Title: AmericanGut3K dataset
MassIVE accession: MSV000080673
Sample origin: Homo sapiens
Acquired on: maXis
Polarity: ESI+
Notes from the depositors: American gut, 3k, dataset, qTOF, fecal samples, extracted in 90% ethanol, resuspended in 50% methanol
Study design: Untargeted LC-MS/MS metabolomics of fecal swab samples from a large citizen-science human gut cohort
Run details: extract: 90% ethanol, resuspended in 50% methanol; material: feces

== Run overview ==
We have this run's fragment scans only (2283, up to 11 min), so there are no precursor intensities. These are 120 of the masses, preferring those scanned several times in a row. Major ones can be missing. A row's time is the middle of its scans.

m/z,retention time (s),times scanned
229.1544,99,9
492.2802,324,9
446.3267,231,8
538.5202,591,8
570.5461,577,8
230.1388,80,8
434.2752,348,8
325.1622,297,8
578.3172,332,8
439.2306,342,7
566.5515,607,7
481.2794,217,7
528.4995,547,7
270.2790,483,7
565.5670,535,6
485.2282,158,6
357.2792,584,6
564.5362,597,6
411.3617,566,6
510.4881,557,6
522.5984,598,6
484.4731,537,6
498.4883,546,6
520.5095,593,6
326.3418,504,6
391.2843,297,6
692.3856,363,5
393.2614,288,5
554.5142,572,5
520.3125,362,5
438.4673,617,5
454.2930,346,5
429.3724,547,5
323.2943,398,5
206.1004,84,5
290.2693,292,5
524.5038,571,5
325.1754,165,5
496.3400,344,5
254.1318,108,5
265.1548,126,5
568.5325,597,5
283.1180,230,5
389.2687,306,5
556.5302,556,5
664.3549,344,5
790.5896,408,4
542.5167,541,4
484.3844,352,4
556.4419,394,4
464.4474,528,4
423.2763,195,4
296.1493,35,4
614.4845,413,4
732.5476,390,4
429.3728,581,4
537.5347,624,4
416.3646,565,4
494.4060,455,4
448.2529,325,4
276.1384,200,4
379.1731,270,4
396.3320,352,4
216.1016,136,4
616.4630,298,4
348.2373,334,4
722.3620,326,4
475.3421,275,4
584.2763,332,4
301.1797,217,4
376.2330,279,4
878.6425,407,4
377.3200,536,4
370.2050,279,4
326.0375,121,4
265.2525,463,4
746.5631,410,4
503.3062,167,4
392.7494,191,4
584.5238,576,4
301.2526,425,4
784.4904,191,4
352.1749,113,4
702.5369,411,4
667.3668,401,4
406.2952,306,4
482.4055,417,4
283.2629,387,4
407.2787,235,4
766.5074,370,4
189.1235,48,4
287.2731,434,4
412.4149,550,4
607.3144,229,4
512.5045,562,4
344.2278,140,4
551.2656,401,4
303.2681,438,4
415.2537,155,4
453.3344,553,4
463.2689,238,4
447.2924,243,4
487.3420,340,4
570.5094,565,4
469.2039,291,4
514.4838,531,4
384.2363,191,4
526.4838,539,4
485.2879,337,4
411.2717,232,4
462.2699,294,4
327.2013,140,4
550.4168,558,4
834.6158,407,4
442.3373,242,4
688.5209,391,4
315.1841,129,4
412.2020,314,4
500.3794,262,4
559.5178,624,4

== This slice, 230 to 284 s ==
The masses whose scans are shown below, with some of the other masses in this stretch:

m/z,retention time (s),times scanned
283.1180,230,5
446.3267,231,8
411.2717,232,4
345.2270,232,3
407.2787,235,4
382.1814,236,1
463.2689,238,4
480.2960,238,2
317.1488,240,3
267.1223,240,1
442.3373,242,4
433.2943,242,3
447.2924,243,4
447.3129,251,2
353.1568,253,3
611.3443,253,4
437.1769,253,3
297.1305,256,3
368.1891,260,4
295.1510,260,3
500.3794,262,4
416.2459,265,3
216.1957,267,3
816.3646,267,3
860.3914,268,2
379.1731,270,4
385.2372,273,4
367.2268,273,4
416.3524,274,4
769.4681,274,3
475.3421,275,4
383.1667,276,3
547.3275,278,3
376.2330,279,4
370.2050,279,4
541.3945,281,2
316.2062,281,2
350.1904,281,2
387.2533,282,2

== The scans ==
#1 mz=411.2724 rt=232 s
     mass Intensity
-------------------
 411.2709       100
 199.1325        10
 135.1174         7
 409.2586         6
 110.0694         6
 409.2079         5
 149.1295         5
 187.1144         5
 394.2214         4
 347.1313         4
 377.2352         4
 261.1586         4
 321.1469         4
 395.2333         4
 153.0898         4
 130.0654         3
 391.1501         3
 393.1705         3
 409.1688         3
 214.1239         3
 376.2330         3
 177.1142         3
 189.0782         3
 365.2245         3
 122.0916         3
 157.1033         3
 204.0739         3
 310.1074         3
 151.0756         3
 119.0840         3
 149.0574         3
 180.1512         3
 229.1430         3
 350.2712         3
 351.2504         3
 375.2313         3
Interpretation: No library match. Formula: undetermined. Precursor loses C2H4O2 to 351.2504. Small ions: 151.0756 C9H11O2+, 130.0654 C9H8N+.

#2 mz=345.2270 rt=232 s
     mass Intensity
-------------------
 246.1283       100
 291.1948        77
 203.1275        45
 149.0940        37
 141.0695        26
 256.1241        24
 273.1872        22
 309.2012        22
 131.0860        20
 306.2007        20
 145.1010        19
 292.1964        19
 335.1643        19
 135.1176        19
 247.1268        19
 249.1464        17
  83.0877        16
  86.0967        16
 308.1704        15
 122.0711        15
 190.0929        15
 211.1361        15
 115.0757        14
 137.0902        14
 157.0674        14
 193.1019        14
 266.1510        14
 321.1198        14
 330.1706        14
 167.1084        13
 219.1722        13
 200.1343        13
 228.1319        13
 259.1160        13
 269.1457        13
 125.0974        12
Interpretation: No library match. Formula: undetermined. Precursor loses 3 H2O to 291.1948. Small ions: 145.1010 C11H13+, 141.0695 C11H9+, 122.0711 C6H8N3+, 115.0757 C6H11O2+, 86.0967 C5H12N+.

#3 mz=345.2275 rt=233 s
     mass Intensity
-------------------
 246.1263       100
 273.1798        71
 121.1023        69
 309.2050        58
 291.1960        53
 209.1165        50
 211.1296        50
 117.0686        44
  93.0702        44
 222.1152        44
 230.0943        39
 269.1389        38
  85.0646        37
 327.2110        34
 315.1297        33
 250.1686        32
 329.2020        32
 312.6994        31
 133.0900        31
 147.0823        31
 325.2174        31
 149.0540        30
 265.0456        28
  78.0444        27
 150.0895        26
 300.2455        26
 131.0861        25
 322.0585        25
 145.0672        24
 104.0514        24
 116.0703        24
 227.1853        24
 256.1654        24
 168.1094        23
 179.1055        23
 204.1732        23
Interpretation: Best ion formula, uncertain: C18H33O6+. A better scan would help confirm this. Much of the strong signal is not assigned to this ion.

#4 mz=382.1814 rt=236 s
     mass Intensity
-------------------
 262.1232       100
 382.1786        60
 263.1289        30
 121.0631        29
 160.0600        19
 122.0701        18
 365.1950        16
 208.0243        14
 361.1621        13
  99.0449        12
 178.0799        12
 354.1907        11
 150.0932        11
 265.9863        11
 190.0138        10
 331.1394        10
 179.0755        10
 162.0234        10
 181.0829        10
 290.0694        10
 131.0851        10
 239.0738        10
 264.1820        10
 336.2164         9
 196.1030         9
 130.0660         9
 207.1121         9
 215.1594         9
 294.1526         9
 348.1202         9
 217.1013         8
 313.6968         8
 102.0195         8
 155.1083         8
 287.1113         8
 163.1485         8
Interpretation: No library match. Formula: undetermined. Small ions: 160.0600 C6H10NO4+, 131.0851 C10H11+.

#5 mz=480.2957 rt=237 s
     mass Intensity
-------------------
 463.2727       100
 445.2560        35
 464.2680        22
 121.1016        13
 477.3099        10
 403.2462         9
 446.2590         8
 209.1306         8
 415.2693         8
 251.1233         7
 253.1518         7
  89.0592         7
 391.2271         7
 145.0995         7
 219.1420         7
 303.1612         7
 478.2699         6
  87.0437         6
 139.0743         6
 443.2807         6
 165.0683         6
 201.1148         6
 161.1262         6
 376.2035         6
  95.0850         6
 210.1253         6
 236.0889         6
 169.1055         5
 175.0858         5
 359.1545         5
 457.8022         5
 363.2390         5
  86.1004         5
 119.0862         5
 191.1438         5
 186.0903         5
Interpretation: Best ion formula, uncertain: C26H42NO7+.

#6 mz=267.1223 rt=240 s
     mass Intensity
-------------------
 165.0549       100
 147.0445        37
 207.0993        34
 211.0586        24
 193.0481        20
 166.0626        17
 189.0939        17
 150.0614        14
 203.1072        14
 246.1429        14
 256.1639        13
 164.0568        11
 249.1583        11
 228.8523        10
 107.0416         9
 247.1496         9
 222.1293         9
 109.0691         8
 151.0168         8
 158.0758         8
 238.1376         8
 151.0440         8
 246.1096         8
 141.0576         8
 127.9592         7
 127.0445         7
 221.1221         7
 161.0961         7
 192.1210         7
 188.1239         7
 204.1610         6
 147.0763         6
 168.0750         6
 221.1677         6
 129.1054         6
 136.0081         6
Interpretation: Ion formula C14H19O5+; adduct and structure open. (p = 0.96)

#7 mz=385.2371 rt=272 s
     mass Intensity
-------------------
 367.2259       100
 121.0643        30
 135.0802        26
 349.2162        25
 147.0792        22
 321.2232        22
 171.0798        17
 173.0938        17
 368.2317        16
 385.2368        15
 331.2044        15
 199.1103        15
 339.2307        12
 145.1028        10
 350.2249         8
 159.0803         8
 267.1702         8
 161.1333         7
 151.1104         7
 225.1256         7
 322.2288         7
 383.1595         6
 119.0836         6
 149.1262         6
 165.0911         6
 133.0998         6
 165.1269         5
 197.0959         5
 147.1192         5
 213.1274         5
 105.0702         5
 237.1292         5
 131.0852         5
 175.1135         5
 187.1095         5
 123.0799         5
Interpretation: Likely formula C24H32O4 ([M+H]+, ion C24H33O4+). (p = 0.92).
Chance of each structure for C24H32O4 [M+H]+: 29% CC(CCC(=O)O)C1CCC2C3CCC4=CC(=O)C=CC4(C)C3CC(=O)C12C | 7% CC12C=CC(=O)C=C1CCC1C2CCC2(C)C1C1CCC1C2(O)CCC(=O)O | 64% not listed

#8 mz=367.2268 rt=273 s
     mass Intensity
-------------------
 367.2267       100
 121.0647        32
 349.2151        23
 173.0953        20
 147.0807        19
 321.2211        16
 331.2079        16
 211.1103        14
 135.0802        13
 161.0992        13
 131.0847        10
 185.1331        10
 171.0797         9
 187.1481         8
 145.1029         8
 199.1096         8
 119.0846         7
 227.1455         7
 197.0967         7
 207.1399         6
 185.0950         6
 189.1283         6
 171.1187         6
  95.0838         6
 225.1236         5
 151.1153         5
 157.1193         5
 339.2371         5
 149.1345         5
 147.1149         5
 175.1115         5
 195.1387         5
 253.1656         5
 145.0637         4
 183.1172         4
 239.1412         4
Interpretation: Appears at about the same time as scan 7, and together they fit one molecule, C24H32O4, as [M+H]+ there and [M+H-H2O]+ here. The ion is then C24H31O3+.

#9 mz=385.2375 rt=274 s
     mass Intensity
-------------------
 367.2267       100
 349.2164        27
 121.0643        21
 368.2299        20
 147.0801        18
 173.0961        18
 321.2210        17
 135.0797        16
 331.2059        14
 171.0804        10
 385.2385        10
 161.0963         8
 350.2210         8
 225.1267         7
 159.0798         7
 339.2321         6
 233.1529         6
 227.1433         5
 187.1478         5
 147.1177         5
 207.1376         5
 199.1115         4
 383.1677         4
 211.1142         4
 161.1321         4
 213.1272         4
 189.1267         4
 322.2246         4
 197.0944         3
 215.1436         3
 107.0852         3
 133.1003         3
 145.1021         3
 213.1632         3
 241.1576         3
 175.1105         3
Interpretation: Ion formula C24H33O4+; adduct and structure open. (p = 1.00)

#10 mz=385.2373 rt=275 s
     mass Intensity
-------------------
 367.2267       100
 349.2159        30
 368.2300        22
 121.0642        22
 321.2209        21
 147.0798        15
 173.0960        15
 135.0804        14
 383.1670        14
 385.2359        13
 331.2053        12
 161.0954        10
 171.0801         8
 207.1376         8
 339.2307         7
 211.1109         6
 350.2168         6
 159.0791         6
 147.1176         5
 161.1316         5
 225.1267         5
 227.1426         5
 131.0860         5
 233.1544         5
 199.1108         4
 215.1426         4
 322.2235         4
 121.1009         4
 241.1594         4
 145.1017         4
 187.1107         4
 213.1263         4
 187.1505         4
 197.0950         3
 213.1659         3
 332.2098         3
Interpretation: Ion formula C24H33O4+; adduct and structure open. (p = 1.00)

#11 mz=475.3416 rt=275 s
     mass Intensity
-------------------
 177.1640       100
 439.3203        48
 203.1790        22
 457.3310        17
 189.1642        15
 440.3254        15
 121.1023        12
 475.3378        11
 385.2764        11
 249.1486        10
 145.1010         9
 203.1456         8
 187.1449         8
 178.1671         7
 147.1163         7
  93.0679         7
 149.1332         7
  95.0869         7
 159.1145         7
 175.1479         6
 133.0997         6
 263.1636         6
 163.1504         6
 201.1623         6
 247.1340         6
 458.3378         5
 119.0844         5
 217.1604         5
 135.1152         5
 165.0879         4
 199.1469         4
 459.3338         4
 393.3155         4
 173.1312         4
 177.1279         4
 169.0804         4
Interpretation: Likely formula C29H46O5 ([M+H]+, ion C29H47O5+). (p = 0.90)

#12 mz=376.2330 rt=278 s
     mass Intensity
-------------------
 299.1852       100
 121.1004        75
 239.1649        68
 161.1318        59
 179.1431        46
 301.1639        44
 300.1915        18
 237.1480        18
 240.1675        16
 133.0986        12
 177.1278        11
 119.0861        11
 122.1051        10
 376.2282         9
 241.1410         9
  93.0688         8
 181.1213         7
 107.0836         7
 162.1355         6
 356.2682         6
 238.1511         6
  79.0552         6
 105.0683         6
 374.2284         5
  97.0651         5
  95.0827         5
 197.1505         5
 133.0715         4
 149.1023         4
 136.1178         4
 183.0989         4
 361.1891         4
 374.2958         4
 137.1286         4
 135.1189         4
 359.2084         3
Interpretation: Likely formula C18H30O7 ([M+NH4]+, ion C18H34NO7+). (p = 0.98)

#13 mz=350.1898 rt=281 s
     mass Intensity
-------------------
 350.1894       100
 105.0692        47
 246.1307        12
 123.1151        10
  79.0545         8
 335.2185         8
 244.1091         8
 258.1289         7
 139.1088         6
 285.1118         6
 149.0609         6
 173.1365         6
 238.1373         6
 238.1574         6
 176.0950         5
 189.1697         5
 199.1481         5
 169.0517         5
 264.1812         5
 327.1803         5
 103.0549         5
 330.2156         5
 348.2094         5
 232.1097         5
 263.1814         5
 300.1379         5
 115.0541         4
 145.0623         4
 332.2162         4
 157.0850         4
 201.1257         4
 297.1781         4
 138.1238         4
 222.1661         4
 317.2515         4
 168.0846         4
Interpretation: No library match. Formula: undetermined. Small ions: 115.0541 C9H7+, 105.0692 C8H9+, 79.0545 C6H7+.

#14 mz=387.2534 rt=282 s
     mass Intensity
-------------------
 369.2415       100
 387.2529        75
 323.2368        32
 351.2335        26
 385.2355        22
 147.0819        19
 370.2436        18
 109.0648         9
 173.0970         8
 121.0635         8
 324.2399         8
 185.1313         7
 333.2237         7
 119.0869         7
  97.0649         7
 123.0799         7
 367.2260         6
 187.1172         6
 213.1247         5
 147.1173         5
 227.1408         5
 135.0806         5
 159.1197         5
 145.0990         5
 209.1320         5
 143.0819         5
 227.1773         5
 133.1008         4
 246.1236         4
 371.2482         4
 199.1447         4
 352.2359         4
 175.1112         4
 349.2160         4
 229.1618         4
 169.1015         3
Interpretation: Likely formula C24H34O4 ([M+H]+, ion C24H35O4+). (p = 0.93). Likely class: Steroids and steroid derivatives.
Chance of each structure for C24H34O4 [M+H]+: 40% 3,12-Dioxochol-4-en-24-oic Acid, CC(CCC(=O)O)C1CCC2C3CCC4=CC(=O)CCC4(C)C3CC(=O)C12C | 3% CC12CCC(=O)C=C1CCC1C2CCC2(C)C1C1CCC1C2(O)CCC(=O)O | 57% not listed

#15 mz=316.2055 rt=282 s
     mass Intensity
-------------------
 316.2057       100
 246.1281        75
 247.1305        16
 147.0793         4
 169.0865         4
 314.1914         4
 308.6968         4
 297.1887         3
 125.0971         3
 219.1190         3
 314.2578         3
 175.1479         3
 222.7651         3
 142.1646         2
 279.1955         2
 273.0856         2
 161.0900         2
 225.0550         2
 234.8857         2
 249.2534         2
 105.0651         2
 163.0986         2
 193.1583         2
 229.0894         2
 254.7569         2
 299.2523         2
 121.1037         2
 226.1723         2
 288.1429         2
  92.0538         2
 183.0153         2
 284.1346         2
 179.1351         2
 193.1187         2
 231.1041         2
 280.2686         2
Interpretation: Likely formula C23H25N ([M+H]+, ion C23H26N+). (p = 0.82)

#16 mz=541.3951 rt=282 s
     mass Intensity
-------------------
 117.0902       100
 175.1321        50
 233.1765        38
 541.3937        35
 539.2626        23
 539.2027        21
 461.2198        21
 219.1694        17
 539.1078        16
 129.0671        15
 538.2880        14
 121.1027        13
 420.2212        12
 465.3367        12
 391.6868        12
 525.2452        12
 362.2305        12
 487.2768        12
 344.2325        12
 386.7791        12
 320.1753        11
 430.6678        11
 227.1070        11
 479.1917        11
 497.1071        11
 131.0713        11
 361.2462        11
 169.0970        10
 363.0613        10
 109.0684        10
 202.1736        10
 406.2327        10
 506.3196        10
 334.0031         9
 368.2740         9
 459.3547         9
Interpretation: Ion formula C27H57O10+; adduct and structure open. A better scan would help confirm this.

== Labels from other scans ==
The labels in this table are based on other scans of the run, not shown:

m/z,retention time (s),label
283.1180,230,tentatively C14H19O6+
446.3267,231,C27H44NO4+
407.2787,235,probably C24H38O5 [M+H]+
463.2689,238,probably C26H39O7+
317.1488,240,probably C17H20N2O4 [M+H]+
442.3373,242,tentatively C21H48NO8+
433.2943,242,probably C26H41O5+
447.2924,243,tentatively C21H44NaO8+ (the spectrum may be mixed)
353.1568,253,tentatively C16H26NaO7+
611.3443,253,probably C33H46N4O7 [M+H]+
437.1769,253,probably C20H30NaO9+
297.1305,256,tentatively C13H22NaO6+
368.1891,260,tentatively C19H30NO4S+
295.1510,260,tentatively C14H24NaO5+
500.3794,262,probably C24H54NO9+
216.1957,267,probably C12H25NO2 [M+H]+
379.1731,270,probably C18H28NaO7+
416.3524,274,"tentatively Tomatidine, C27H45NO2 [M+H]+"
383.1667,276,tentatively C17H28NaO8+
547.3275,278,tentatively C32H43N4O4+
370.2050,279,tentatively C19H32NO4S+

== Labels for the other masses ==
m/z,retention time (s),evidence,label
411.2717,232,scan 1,no label
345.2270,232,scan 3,tentatively C18H33O6+ (the spectrum may be mixed)
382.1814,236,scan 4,no label
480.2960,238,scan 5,tentatively C26H42NO7+
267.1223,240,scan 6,C14H19O5+
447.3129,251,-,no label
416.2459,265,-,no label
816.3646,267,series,"likely a PEG-type polymer or detergent, one of a series 44.026 Da apart in neutral mass"
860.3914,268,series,"likely a PEG-type polymer or detergent, one of a series 44.026 Da apart in neutral mass"
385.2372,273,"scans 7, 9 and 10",probably C24H32O4 [M+H]+
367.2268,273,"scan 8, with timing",probably [M+H-H2O]+ of the molecule that gives 385.2372 (C24H32O4)
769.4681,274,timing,probably [2M+H]+ of the molecule that gives 385.2372 (C24H32O4)
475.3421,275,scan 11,probably C29H46O5 [M+H]+
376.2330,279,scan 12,probably C18H30O7 [M+NH4]+
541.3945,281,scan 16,probably C27H57O10+
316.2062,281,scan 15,probably C23H25N [M+H]+
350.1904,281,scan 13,no label
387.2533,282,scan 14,probably C24H34O4 [M+H]+

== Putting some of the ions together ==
- At 273 s, 3 masses probably come from one molecule, C24H32O4: 385.2372 [M+H]+, 367.2268 [M+H-H2O]+ and 769.4681 [2M+H]+.